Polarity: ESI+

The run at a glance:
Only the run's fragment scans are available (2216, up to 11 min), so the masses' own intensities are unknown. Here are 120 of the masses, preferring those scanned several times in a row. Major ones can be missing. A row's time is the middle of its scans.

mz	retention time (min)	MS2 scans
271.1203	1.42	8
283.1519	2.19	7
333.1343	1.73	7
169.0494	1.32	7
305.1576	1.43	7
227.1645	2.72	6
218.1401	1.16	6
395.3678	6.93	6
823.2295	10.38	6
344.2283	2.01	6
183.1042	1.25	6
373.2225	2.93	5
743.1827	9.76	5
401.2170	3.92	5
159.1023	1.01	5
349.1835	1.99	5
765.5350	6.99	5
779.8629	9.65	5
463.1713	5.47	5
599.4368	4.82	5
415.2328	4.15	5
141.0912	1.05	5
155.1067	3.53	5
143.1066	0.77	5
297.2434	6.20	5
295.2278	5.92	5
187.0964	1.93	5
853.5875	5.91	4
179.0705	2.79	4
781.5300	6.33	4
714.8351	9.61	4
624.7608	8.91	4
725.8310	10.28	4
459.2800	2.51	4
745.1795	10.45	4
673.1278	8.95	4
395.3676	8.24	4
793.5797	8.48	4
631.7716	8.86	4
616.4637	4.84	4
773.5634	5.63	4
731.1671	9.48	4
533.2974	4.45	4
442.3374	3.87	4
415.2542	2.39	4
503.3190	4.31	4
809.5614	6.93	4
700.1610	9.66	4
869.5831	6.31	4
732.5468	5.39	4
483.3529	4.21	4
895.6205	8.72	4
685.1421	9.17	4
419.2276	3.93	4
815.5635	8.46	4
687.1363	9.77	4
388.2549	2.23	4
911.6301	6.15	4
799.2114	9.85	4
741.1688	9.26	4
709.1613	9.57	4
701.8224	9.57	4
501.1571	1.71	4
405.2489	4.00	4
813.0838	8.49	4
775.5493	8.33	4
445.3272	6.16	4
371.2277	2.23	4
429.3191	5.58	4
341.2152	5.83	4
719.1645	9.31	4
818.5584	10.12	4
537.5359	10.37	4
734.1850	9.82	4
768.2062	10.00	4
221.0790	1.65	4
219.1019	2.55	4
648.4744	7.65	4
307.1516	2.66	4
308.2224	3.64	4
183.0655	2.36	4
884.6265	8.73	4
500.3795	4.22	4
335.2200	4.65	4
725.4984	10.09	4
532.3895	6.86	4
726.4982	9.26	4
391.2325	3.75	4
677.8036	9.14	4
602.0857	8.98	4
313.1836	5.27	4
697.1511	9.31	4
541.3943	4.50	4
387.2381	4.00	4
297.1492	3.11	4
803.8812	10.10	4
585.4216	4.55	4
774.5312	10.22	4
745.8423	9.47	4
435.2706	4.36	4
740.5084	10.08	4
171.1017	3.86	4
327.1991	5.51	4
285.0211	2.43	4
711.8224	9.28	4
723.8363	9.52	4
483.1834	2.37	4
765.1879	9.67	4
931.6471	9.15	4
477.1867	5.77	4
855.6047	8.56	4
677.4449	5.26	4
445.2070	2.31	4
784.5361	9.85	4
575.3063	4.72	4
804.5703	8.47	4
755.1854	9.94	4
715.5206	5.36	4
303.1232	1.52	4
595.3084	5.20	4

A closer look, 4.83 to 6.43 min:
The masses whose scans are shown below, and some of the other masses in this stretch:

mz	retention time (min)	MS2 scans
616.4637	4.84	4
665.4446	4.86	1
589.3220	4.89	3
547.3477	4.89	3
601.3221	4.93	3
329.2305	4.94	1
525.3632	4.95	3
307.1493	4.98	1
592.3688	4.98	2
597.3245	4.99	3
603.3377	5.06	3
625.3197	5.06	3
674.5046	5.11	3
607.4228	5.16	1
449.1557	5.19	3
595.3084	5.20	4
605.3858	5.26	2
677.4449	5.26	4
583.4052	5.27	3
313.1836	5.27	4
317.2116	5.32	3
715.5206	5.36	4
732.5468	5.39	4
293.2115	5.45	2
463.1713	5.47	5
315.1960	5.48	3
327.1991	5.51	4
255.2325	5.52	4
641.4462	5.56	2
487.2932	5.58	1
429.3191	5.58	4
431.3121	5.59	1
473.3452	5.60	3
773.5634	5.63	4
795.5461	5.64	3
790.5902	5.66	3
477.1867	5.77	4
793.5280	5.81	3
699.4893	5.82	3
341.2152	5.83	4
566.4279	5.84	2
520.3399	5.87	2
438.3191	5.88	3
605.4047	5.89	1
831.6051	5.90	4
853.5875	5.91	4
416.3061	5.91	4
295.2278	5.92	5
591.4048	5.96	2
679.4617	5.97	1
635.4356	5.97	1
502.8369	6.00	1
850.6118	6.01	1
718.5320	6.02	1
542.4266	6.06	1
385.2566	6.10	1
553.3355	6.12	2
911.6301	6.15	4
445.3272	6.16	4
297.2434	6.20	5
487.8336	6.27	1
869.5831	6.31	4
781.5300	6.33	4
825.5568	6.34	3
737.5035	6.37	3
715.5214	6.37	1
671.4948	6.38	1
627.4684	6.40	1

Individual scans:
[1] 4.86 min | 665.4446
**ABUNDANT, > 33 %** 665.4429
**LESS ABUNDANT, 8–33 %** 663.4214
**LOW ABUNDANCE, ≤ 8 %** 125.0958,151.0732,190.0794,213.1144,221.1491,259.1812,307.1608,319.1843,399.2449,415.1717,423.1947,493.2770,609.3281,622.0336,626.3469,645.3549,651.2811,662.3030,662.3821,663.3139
Fragments with one fitting formula: 125.0958 C8H13O+. No formula scored well. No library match.

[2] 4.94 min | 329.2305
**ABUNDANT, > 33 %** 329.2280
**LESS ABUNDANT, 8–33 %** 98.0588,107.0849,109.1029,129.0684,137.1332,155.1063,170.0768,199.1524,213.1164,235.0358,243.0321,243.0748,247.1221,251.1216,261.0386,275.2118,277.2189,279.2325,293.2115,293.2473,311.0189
Fragments with one fitting formula: 155.1063 C9H15O2+, 107.0849 C8H11+. No formula scored well. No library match.

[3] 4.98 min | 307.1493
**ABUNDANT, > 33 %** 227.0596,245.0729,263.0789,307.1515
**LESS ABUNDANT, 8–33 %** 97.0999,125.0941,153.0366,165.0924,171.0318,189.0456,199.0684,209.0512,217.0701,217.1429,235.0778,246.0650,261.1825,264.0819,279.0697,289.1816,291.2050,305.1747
No formula scored well. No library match.

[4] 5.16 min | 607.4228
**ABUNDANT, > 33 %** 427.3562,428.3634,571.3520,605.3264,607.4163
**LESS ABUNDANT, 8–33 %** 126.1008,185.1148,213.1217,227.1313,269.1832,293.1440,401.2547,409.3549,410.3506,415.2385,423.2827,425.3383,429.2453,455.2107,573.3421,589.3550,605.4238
Ion formula probably C35H59O8+. A better scan would help confirm this.

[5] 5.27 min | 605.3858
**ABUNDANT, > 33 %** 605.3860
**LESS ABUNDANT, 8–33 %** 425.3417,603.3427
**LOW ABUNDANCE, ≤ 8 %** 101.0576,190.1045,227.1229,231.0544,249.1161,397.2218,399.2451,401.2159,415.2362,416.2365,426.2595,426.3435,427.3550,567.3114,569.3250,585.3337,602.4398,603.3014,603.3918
Ion formula probably C29H58NaO11+. This ion alone may not settle the call.

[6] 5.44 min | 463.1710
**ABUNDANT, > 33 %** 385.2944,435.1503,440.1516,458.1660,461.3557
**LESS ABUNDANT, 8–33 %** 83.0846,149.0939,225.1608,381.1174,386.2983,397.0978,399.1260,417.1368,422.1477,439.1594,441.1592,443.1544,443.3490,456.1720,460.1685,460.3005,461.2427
Fragments with one fitting formula: 83.0846 C6H11+. No formula scored well. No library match.

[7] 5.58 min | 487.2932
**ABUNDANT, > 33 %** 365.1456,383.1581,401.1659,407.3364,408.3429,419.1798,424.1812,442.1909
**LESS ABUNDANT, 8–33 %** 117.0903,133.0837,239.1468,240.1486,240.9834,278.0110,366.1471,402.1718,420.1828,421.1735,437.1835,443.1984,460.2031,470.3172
Ion formula probably C22H47O9S+. This ion alone may not settle the call. Much of the strong signal is not assigned to this ion.

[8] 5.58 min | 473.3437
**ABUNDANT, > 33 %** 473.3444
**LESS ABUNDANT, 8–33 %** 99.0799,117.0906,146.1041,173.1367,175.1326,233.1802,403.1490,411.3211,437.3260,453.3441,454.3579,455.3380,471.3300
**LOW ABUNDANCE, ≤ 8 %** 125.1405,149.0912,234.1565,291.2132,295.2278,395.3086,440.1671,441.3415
Fragments with one fitting formula: 149.0912 C5H13N2O3+. No formula scored well. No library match.

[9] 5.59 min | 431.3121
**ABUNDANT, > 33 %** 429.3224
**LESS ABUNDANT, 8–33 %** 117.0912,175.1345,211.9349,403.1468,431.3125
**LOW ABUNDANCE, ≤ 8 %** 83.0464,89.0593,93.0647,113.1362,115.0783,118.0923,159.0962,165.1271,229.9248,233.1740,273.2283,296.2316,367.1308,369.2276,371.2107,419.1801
Fragments with one fitting formula: 117.0912 C6H13O2+, 89.0593 C4H9O2+. No formula scored well. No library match.

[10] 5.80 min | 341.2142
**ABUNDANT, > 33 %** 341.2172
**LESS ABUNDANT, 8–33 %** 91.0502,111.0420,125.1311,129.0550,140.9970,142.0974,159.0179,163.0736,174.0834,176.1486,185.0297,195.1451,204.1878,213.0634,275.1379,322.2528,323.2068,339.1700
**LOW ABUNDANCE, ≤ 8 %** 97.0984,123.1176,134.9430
Fragments with one fitting formula: 129.0550 C6H9O3+. No formula scored well. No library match.

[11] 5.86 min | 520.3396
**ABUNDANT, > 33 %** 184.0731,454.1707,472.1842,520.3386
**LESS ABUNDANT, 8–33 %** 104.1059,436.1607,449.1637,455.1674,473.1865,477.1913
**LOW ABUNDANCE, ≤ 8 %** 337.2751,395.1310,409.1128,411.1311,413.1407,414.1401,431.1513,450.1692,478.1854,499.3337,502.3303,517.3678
Level 3: LPC 18:2 | C26H50NO7P | [M+H]+.
Peak assignments:
  520.3386 precursor
  502.3303 C26H49NO6P+
  337.2751 C24H35N+•
  184.0731 C5H15NO4P+
  104.1059 C5H14NO+

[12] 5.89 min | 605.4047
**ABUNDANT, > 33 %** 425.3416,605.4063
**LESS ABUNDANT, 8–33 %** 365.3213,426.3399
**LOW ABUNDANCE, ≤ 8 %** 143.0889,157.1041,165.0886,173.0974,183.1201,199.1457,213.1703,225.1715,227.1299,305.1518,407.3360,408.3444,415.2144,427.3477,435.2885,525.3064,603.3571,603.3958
Ion C35H57O8+, likely [M+H]+ of C35H56O8; structure open.
Peak assignments:
  605.4063 precursor
  425.3416 C29H45O2+
  407.3360 C22H47O6+
  365.3213 C27H41+
  305.1518 C21H21O2+

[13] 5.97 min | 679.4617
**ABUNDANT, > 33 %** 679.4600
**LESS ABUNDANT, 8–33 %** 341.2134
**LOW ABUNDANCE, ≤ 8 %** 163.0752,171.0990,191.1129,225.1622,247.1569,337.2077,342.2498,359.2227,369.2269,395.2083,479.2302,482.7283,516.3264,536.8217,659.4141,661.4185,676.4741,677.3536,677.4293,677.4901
Ion formula probably C33H68NaO12+. This ion alone may not settle the call.

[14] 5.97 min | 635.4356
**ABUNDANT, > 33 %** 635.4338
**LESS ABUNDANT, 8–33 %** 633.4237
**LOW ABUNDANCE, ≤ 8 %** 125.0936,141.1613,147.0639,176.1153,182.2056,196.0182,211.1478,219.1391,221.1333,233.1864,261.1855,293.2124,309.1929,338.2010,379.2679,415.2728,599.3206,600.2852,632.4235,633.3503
Ion formula probably C31H64NaO11+. This ion alone may not settle the call.

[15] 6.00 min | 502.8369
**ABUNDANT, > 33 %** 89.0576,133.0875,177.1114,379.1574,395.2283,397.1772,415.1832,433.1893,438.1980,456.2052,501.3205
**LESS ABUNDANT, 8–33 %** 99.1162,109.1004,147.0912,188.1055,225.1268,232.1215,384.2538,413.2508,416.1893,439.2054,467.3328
Fragments with one fitting formula: 147.0912 C9H11N2+, 109.1004 C8H13+, 99.1162 C7H15+. No formula scored well. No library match.

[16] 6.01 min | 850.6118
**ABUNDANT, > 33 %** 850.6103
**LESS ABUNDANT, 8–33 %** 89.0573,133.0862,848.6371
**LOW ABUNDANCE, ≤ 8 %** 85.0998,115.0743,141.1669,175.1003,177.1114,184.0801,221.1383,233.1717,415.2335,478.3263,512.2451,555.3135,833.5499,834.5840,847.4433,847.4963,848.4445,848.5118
Fragments with one fitting formula: 133.0862 C6H13O3+. Often a marker: 133.0862 (polyethylene glycol unit); isomers are possible. No formula scored well. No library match.

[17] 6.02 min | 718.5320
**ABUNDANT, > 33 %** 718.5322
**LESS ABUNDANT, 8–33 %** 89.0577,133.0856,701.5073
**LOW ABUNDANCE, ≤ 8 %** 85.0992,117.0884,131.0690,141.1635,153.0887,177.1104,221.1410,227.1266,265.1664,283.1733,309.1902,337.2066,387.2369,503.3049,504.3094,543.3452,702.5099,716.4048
Ion formula probably C35H76NO13+. A better scan would help confirm this.

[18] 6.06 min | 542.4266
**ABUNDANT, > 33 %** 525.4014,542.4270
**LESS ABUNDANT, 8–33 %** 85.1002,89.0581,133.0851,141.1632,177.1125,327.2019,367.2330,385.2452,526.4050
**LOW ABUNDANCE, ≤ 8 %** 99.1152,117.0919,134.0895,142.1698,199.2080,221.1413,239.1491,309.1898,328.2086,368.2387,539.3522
The ion is C27H60NO9+.

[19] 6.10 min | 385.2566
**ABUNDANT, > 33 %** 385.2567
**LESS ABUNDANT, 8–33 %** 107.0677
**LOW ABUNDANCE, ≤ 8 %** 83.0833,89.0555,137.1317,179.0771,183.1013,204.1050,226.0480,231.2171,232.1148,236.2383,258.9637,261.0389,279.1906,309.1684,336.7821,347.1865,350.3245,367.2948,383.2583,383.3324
Fragments with one fitting formula: 137.1317 C10H17+. No formula scored well. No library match.

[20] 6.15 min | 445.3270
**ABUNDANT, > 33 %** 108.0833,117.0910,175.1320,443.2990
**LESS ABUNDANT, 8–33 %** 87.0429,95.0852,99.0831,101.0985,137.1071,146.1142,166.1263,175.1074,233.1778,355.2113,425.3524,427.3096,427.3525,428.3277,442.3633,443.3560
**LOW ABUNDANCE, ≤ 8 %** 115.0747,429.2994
Fragments with one fitting formula: 137.1071 C8H13N2+, 117.0910 C6H13O2+, 95.0852 C7H11+. No formula scored well. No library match.

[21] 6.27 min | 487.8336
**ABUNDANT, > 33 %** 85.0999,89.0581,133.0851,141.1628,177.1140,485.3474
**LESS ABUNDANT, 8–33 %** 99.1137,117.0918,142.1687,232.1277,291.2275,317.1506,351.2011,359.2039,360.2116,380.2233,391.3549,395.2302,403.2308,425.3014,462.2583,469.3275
Fragments with one fitting formula: 141.1628 C10H21+. No formula scored well. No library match.

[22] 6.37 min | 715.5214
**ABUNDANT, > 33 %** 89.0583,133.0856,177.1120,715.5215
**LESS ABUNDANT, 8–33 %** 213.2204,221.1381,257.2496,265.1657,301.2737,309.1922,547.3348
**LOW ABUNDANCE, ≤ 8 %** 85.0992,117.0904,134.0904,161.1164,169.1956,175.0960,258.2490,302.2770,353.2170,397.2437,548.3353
Ion C36H75O13+, likely [M+H]+ of C36H74O13; structure open. Class: Organooxygen compounds.
Peak assignments:
  715.5215 precursor
  397.2437 C18H37O9+
  353.2170 C16H33O8+
  301.2737 C18H37O3+
  221.1381 C10H21O5+
  213.2204 C14H29O+
  177.1120 C8H17O4+
  175.0960 C8H15O4+
  169.1956 C12H25+
  161.1164 C8H17O3+
  133.0856 C6H13O3+
  117.0904 C6H13O2+

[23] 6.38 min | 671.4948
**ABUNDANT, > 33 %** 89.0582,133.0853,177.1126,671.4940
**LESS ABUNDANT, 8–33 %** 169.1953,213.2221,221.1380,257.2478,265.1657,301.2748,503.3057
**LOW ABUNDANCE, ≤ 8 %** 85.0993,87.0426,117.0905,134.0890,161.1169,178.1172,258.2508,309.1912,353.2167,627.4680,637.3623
Ion C34H71O12+, likely [M+H]+ of C34H70O12; structure open. Class: Organooxygen compounds.
Ranked candidates for C34H70O12 [M+H]+:
  CCCCCCCCCCCCOCCOCCOCCOCCOCCOCCOCCOCCOCCOCCOCCO 45%
  other 55%
Peak assignments:
  671.4940 precursor
  627.4680 C32H67O11+
  503.3057 C22H47O12+
  353.2167 C16H33O8+
  309.1912 C14H29O7+
  257.2478 C16H33O2+
  221.1380 C10H21O5+
  177.1126 C8H17O4+
  169.1953 C12H25+
  161.1169 C8H17O3+
  133.0853 C6H13O3+
  117.0905 C6H13O2+

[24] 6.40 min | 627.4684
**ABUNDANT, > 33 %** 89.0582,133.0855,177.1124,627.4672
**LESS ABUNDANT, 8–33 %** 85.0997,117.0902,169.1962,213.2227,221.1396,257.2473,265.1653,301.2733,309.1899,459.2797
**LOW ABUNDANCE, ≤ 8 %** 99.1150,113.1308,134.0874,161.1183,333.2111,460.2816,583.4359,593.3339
Ion C32H67O11+, likely [M+H]+ of C32H66O11; structure open. Class: Organooxygen compounds.
Ranked candidates for C32H66O11 [M+H]+:
  CCCCCCCCCCCCOCCOCCOCCOCCOCCOCCOCCOCCOCCOCCO 46%
  other 54%
Peak assignments:
  627.4672 precursor
  459.2797 C20H43O11+
  309.1899 C14H29O7+
  301.2733 C18H37O3+
  265.1653 C12H25O6+
  257.2473 C16H33O2+
  177.1124 C8H17O4+
  133.0855 C6H13O3+
  117.0902 C6H13O2+

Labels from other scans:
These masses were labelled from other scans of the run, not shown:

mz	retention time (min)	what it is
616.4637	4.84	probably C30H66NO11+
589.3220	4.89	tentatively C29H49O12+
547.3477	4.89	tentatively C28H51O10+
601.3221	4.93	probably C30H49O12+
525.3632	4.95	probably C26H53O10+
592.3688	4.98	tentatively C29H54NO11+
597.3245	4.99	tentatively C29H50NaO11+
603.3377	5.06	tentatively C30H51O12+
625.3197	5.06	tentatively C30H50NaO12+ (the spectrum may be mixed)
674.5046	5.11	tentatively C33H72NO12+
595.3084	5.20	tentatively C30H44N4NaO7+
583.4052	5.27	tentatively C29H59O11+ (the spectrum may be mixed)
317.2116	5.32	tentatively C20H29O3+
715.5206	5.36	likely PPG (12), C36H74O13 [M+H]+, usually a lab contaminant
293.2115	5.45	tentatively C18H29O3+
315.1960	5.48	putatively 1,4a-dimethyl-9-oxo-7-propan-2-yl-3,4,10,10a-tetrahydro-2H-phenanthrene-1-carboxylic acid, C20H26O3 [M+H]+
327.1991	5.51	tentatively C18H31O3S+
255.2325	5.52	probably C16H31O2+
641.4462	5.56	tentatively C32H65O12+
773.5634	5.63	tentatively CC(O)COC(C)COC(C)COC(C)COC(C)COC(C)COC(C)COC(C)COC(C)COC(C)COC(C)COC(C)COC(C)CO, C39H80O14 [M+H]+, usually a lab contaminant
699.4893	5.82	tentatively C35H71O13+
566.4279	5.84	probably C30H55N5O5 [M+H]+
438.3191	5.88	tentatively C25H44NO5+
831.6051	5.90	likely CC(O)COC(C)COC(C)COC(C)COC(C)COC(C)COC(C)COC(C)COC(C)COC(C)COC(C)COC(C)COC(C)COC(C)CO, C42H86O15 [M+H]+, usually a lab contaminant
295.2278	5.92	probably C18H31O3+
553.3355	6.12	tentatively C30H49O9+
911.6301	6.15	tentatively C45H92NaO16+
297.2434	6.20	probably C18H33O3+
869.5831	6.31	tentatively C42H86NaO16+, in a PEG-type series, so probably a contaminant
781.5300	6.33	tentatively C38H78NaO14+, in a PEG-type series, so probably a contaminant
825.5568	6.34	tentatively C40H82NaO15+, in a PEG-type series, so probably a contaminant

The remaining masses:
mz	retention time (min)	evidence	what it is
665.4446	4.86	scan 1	unlabelled
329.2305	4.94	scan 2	unlabelled
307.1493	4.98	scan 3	unlabelled
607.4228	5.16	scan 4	tentatively C35H59O8+
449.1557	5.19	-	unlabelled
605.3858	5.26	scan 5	tentatively C29H58NaO11+
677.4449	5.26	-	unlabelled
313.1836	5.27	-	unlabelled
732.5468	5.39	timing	probably [M+NH4]+ of the molecule that gives 715.5206 (likely PPG (12)), usually a lab contaminant
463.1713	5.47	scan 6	unlabelled
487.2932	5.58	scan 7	tentatively C22H47O9S+ (the spectrum may be mixed)
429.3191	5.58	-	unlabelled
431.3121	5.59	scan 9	unlabelled
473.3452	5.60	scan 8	unlabelled
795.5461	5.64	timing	probably [M+Na]+ of the molecule that gives 773.5634 (C39H80O14), usually a lab contaminant
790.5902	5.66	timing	probably [M+NH4]+ of the molecule that gives 773.5634 (C39H80O14), usually a lab contaminant
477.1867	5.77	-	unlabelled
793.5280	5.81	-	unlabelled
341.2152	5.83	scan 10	unlabelled
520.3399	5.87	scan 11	LPC 18:2, C26H50NO7P [M+H]+
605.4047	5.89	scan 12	probably C35H56O8 [M+H]+
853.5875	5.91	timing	probably [M+Na]+ of the molecule that gives 831.6051 (C42H86O15), usually a lab contaminant
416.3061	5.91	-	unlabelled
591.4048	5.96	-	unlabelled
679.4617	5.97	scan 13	tentatively C33H68NaO12+
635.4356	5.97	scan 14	tentatively C31H64NaO11+
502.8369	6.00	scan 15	unlabelled
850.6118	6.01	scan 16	unlabelled
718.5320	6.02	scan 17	tentatively C35H76NO13+
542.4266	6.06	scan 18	probably C27H60NO9+
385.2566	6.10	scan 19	unlabelled
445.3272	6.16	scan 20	unlabelled
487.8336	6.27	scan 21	unlabelled
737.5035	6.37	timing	probably [M+Na]+ of the molecule that gives 715.5214 (C36H74O13), in a PEG-type series, so probably a contaminant
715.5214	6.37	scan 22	probably C36H74O13 [M+H]+, in a PEG-type series, so probably a contaminant
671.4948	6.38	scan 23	probably C34H70O12 [M+H]+, in a PEG-type series, so probably a contaminant
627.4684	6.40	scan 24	probably C32H66O11 [M+H]+, in a PEG-type series, so probably a contaminant

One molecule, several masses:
- At 5.36 min, 2 masses probably come from one molecule, likely PPG (12) (C36H74O13), usually a lab contaminant: 715.5206 [M+H]+ and 732.5468 [M+NH4]+.
- At 5.63 min, 3 masses probably come from one molecule, tentatively CC(O)COC(C)COC(C)COC(C)COC(C)COC(C)COC(C)COC(C)COC(C)COC(C)COC(C)COC(C)COC(C)CO (C39H80O14), usually a lab contaminant: 773.5634 [M+H]+, 795.5461 [M+Na]+ and 790.5902 [M+NH4]+.
- At 5.90 min, 2 masses probably come from one molecule, likely CC(O)COC(C)COC(C)COC(C)COC(C)COC(C)COC(C)COC(C)COC(C)COC(C)COC(C)COC(C)COC(C)COC(C)CO (C42H86O15), usually a lab contaminant: 831.6051 [M+H]+ and 853.5875 [M+Na]+.
- At 6.37 min, 2 masses probably come from one molecule, C36H74O13, in a PEG-type series, so probably a contaminant: 715.5214 [M+H]+ and 737.5035 [M+Na]+.